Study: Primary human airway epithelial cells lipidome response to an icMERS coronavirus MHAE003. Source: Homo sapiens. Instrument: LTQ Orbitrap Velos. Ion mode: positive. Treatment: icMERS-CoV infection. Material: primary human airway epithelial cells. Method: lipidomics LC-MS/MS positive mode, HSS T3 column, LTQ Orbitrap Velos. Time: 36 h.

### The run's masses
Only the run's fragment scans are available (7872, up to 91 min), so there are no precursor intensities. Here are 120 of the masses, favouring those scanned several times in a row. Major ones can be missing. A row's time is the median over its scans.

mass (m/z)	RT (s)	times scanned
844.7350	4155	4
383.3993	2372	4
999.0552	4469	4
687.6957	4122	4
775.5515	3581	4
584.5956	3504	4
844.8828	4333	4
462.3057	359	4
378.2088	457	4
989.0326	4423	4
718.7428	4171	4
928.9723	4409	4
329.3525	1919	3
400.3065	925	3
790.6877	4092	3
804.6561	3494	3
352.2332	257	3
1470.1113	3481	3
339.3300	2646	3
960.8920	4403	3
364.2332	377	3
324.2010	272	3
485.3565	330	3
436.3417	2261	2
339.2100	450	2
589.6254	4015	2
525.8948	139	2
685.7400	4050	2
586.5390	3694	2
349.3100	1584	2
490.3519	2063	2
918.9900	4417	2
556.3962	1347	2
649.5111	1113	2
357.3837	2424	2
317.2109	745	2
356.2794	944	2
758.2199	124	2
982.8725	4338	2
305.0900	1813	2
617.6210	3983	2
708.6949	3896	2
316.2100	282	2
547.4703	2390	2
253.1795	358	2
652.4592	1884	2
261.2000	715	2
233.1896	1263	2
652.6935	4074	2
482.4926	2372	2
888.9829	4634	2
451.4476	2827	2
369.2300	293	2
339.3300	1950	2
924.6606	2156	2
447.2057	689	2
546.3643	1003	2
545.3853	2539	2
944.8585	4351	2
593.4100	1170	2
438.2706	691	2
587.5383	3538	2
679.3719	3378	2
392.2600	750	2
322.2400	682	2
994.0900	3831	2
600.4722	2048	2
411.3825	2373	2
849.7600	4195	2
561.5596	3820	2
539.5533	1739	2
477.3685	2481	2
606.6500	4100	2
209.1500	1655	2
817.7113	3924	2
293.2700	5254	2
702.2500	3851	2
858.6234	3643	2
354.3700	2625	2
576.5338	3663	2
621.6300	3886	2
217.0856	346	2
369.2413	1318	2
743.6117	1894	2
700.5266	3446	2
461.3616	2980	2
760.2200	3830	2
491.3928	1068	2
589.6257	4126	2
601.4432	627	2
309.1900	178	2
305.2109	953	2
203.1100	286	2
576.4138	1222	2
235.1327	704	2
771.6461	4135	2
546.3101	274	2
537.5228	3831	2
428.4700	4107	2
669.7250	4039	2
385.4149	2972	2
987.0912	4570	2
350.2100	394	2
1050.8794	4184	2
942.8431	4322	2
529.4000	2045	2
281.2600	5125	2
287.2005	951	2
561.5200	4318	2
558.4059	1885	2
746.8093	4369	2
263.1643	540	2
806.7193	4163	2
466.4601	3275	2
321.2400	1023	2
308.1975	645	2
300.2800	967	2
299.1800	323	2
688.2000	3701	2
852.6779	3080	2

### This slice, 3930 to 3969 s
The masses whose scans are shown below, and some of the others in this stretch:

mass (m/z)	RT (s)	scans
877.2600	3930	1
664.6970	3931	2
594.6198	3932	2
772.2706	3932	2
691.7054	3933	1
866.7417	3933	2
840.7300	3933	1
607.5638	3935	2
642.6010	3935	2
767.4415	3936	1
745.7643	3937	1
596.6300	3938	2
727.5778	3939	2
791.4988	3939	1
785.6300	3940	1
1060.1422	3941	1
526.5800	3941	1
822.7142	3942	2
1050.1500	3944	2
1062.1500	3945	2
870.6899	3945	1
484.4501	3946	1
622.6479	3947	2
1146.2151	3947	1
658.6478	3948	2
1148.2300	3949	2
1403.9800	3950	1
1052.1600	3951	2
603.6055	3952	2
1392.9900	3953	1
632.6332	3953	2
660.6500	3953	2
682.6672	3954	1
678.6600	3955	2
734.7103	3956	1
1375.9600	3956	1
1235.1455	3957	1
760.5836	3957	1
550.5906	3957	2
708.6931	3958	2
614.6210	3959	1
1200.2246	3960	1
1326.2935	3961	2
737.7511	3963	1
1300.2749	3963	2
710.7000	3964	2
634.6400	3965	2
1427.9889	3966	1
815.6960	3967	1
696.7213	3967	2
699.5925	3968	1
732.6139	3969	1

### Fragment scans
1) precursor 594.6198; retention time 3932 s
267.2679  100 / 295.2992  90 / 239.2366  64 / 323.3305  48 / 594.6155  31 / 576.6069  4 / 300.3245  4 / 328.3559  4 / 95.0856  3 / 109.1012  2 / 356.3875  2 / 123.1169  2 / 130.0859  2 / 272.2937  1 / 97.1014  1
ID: Reads as inorganic or metal-containing ion. A better scan would help confirm this. (p = 0.78)

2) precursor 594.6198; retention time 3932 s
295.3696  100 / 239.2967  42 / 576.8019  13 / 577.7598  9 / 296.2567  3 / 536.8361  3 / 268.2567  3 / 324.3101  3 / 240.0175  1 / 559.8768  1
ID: Reads as inorganic or metal-containing ion. A better scan would help confirm this. (p = 0.78)

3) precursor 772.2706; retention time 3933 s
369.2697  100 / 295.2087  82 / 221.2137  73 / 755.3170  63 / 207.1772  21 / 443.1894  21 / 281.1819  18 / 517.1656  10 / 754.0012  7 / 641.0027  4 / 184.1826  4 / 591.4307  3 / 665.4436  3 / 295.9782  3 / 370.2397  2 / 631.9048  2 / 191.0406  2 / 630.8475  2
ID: Reads as siloxane background ion. A better scan would help confirm this. (p = 0.93)

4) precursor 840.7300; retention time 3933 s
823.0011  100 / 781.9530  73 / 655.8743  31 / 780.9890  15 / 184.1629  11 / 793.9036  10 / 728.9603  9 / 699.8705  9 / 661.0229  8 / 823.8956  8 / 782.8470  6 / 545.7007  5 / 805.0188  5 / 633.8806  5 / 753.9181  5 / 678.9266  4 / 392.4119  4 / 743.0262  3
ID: Tentative composition C50H98NO8+. A better scan would help confirm this. Much of the strong signal is not assigned to this ion.

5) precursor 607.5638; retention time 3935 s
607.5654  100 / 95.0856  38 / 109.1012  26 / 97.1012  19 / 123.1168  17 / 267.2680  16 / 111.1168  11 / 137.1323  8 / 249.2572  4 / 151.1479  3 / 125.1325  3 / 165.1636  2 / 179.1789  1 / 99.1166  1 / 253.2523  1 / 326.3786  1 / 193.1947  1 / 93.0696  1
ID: The ion is C39H75O4+. (p = 1.00). Class: Glycerolipids.
Peaks:
- 95.0856: C7H11+
- 97.1012: C7H13+
- 109.1012: C8H13+
- 111.1168: C8H15+
- 123.1168: C9H15+
- 125.1325: C9H17+
- 137.1323: C10H17+
- 151.1479: C11H19+
- 165.1636: C12H21+
- 249.2572: C18H33+
- 267.2680: C18H35O+
- 607.5654: C39H75O4+ (precursor)

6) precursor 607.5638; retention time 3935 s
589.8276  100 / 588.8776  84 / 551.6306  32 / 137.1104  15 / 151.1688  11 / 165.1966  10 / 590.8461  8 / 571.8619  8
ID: The ion is C39H75O4+. A better scan would help confirm this.

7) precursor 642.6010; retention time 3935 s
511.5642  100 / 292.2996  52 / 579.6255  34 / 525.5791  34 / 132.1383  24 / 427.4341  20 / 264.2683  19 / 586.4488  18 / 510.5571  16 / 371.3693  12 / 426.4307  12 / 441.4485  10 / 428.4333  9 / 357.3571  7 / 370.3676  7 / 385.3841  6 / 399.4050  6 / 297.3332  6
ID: Tentative composition C39H80NO5+.

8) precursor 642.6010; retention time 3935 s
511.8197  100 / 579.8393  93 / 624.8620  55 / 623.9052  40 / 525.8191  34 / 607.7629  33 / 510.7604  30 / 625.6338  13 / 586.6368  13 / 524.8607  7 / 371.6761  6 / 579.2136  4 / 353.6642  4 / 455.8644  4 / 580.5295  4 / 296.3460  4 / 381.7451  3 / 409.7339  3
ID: Tentative composition C39H80NO5+. Much of the strong signal is not assigned to this ion.

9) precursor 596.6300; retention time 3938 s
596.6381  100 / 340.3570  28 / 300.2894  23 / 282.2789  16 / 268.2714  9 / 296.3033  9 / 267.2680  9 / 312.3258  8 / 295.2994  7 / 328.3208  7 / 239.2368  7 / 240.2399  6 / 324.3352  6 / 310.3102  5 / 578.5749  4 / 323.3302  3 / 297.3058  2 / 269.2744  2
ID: Reads as inorganic or metal-containing ion. A better scan would help confirm this. (p = 0.73)

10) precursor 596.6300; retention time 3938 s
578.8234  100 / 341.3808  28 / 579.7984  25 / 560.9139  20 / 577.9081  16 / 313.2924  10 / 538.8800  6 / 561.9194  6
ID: Reads as inorganic or metal-containing ion. A better scan would help confirm this. (p = 0.77)

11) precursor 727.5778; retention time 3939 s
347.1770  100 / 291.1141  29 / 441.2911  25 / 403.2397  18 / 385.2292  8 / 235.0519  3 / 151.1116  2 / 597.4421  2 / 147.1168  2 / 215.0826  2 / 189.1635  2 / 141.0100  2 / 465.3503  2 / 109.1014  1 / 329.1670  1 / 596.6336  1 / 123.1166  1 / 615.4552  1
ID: Tentative formulas, best first: C46H80O4P+ 0.11. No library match.

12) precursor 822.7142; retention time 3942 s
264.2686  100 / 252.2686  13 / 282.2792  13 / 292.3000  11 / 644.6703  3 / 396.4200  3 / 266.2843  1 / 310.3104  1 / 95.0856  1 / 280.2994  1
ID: A weak lead: HexCer 44:1;O2, C50H97NO8, [M+H-H2O]+. (p = 0.51).
Peaks:
- 252.2686: C17H34N+
- 264.2686: C18H34N+
- 282.2792: C18H36NO+
- 292.3000: C20H38N+

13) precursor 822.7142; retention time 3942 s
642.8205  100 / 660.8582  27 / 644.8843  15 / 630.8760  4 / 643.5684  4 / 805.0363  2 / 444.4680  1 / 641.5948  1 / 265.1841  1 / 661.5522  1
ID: The ion is C50H96NO7+. A better scan would help confirm this. Much of the strong signal is not assigned to this ion.

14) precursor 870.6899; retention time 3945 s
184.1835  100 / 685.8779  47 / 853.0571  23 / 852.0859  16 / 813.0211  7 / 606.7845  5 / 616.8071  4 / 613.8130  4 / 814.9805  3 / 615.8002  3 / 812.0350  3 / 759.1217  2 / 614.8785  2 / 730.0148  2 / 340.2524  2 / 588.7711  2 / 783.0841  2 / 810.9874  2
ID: Tentative composition C50H97NO8P+. A better scan would help confirm this.

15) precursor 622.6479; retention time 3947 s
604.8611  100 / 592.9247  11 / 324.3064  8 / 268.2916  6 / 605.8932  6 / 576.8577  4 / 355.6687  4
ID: Tentative composition C41H84NO2+.

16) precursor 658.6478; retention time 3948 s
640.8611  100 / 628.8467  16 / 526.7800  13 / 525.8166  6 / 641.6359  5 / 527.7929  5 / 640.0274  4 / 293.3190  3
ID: The ion is C44H84NO2+. A better scan would help confirm this. Much of the strong signal is not assigned to this ion.

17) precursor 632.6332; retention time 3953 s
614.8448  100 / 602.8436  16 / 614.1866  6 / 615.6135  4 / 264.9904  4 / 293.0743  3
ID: The ion is C42H82NO2+. A better scan would help confirm this. Much of the strong signal is not assigned to this ion.

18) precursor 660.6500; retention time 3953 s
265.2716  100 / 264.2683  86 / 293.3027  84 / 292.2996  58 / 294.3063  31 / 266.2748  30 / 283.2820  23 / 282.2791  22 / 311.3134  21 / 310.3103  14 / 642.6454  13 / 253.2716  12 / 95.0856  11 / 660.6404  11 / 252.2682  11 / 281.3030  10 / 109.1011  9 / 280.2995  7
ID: Low-mass fragments fit 109.1011 C8H13+, 95.0856 C7H11+. No confident formula. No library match.

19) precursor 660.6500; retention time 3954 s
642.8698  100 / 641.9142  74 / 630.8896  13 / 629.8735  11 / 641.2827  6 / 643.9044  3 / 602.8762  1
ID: Reads as inorganic or metal-containing ion. (p = 0.80)

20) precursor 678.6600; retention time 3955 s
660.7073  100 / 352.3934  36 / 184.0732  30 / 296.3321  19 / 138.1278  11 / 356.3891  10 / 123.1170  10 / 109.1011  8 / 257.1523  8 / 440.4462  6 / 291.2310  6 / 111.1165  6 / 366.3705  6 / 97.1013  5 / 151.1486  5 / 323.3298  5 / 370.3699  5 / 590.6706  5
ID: Low-mass fragments fit 151.1486 C11H19+, 138.1278 C9H16N+, 123.1170 C9H15+, 111.1165 C8H15+, 109.1011 C8H13+, 97.1013 C7H13+. No confident formula. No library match.

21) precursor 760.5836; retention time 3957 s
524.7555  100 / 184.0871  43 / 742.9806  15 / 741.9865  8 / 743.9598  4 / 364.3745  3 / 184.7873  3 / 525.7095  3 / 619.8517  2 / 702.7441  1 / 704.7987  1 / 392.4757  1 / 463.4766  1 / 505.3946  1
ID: Tentative composition C42H83NO8P+. Much of the strong signal is not assigned to this ion.

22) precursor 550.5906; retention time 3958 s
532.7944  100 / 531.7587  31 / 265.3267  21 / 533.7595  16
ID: Tentative composition C37H76NO+.

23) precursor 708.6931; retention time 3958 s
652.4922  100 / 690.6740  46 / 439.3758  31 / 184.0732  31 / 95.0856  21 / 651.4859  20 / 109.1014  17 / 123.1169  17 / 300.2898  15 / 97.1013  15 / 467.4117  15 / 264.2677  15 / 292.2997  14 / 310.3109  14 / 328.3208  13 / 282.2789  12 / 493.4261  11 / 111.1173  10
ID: Low-mass fragments fit 123.1169 C9H15+, 111.1173 C8H15+, 109.1014 C8H13+, 97.1013 C7H13+, 95.0856 C7H11+. No confident formula. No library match.

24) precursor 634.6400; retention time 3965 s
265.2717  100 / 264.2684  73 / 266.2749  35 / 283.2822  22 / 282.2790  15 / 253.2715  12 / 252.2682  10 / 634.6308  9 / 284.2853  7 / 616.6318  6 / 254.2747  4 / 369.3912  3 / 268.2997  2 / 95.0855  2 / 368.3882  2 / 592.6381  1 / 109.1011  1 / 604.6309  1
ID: Tentative composition C42H82NO2+. The selected precursor is its M+2 isotope peak.

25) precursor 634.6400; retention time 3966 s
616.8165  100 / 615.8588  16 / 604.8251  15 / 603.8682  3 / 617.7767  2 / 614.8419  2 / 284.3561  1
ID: Reads as inorganic or metal-containing ion. (p = 0.80)

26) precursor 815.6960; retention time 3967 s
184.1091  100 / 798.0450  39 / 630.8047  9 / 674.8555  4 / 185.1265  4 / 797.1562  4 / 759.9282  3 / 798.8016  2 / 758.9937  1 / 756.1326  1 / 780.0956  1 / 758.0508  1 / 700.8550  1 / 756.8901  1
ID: A weak lead: SM 42:1;O2, C47H96N2O6P, [M]+. (p = 0.51).
Peaks:
- 184.1091: C6H19NO3P+

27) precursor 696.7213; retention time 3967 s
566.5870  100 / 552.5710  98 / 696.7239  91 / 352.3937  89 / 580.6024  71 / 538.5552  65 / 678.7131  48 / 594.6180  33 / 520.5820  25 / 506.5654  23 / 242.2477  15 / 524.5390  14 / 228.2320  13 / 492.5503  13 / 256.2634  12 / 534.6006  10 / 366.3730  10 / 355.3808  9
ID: Reads as inorganic or metal-containing ion. (p = 0.80)

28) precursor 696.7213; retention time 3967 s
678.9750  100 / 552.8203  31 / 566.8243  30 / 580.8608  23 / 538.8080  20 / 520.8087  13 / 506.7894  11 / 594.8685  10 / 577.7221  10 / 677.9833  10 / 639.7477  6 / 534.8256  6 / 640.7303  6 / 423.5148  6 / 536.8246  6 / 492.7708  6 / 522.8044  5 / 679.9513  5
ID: Reads as inorganic or metal-containing ion. A better scan would help confirm this. (p = 0.78)

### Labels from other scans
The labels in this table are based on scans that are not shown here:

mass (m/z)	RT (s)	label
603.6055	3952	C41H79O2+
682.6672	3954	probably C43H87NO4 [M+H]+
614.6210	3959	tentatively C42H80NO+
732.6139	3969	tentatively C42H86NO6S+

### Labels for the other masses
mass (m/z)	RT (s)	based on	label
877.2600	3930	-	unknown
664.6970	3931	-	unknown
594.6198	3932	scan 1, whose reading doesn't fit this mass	unknown
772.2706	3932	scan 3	probably a siloxane background ion
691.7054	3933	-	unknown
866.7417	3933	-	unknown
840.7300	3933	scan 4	tentatively C50H98NO8+ (the spectrum may be mixed)
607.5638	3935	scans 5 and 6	C39H75O4+
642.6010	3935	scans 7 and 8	tentatively C39H80NO5+
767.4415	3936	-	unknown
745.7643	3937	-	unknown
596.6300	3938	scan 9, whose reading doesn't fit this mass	unknown
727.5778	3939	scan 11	unknown
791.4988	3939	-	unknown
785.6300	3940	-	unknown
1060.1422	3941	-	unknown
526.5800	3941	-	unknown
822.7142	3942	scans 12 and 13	tentatively HexCer 44:1;O2, C50H97NO8 [M+H-H2O]+
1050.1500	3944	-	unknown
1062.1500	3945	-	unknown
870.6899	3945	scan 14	tentatively C50H97NO8P+
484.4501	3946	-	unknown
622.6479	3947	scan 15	tentatively C41H84NO2+
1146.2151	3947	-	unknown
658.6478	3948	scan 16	probably C44H84NO2+ (the spectrum may be mixed)
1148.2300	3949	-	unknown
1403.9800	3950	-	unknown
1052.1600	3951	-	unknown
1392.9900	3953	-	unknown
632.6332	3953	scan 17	probably C42H82NO2+ (the spectrum may be mixed)
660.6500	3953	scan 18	unknown
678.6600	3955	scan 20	unknown
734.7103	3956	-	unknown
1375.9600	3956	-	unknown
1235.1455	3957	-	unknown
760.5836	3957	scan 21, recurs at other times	tentatively C42H83NO8P+ (the spectrum may be mixed) (perhaps background, or a peak's tail)
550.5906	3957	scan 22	tentatively C37H76NO+
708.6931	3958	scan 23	unknown
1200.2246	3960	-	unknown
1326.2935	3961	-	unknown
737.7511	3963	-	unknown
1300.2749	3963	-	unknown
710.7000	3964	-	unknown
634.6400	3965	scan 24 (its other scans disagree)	perhaps an isotope peak of C42H82NO2+
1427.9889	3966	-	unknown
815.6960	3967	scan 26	tentatively SM 42:1;O2, C47H96N2O6P [M]+
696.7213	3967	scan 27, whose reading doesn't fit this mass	unknown
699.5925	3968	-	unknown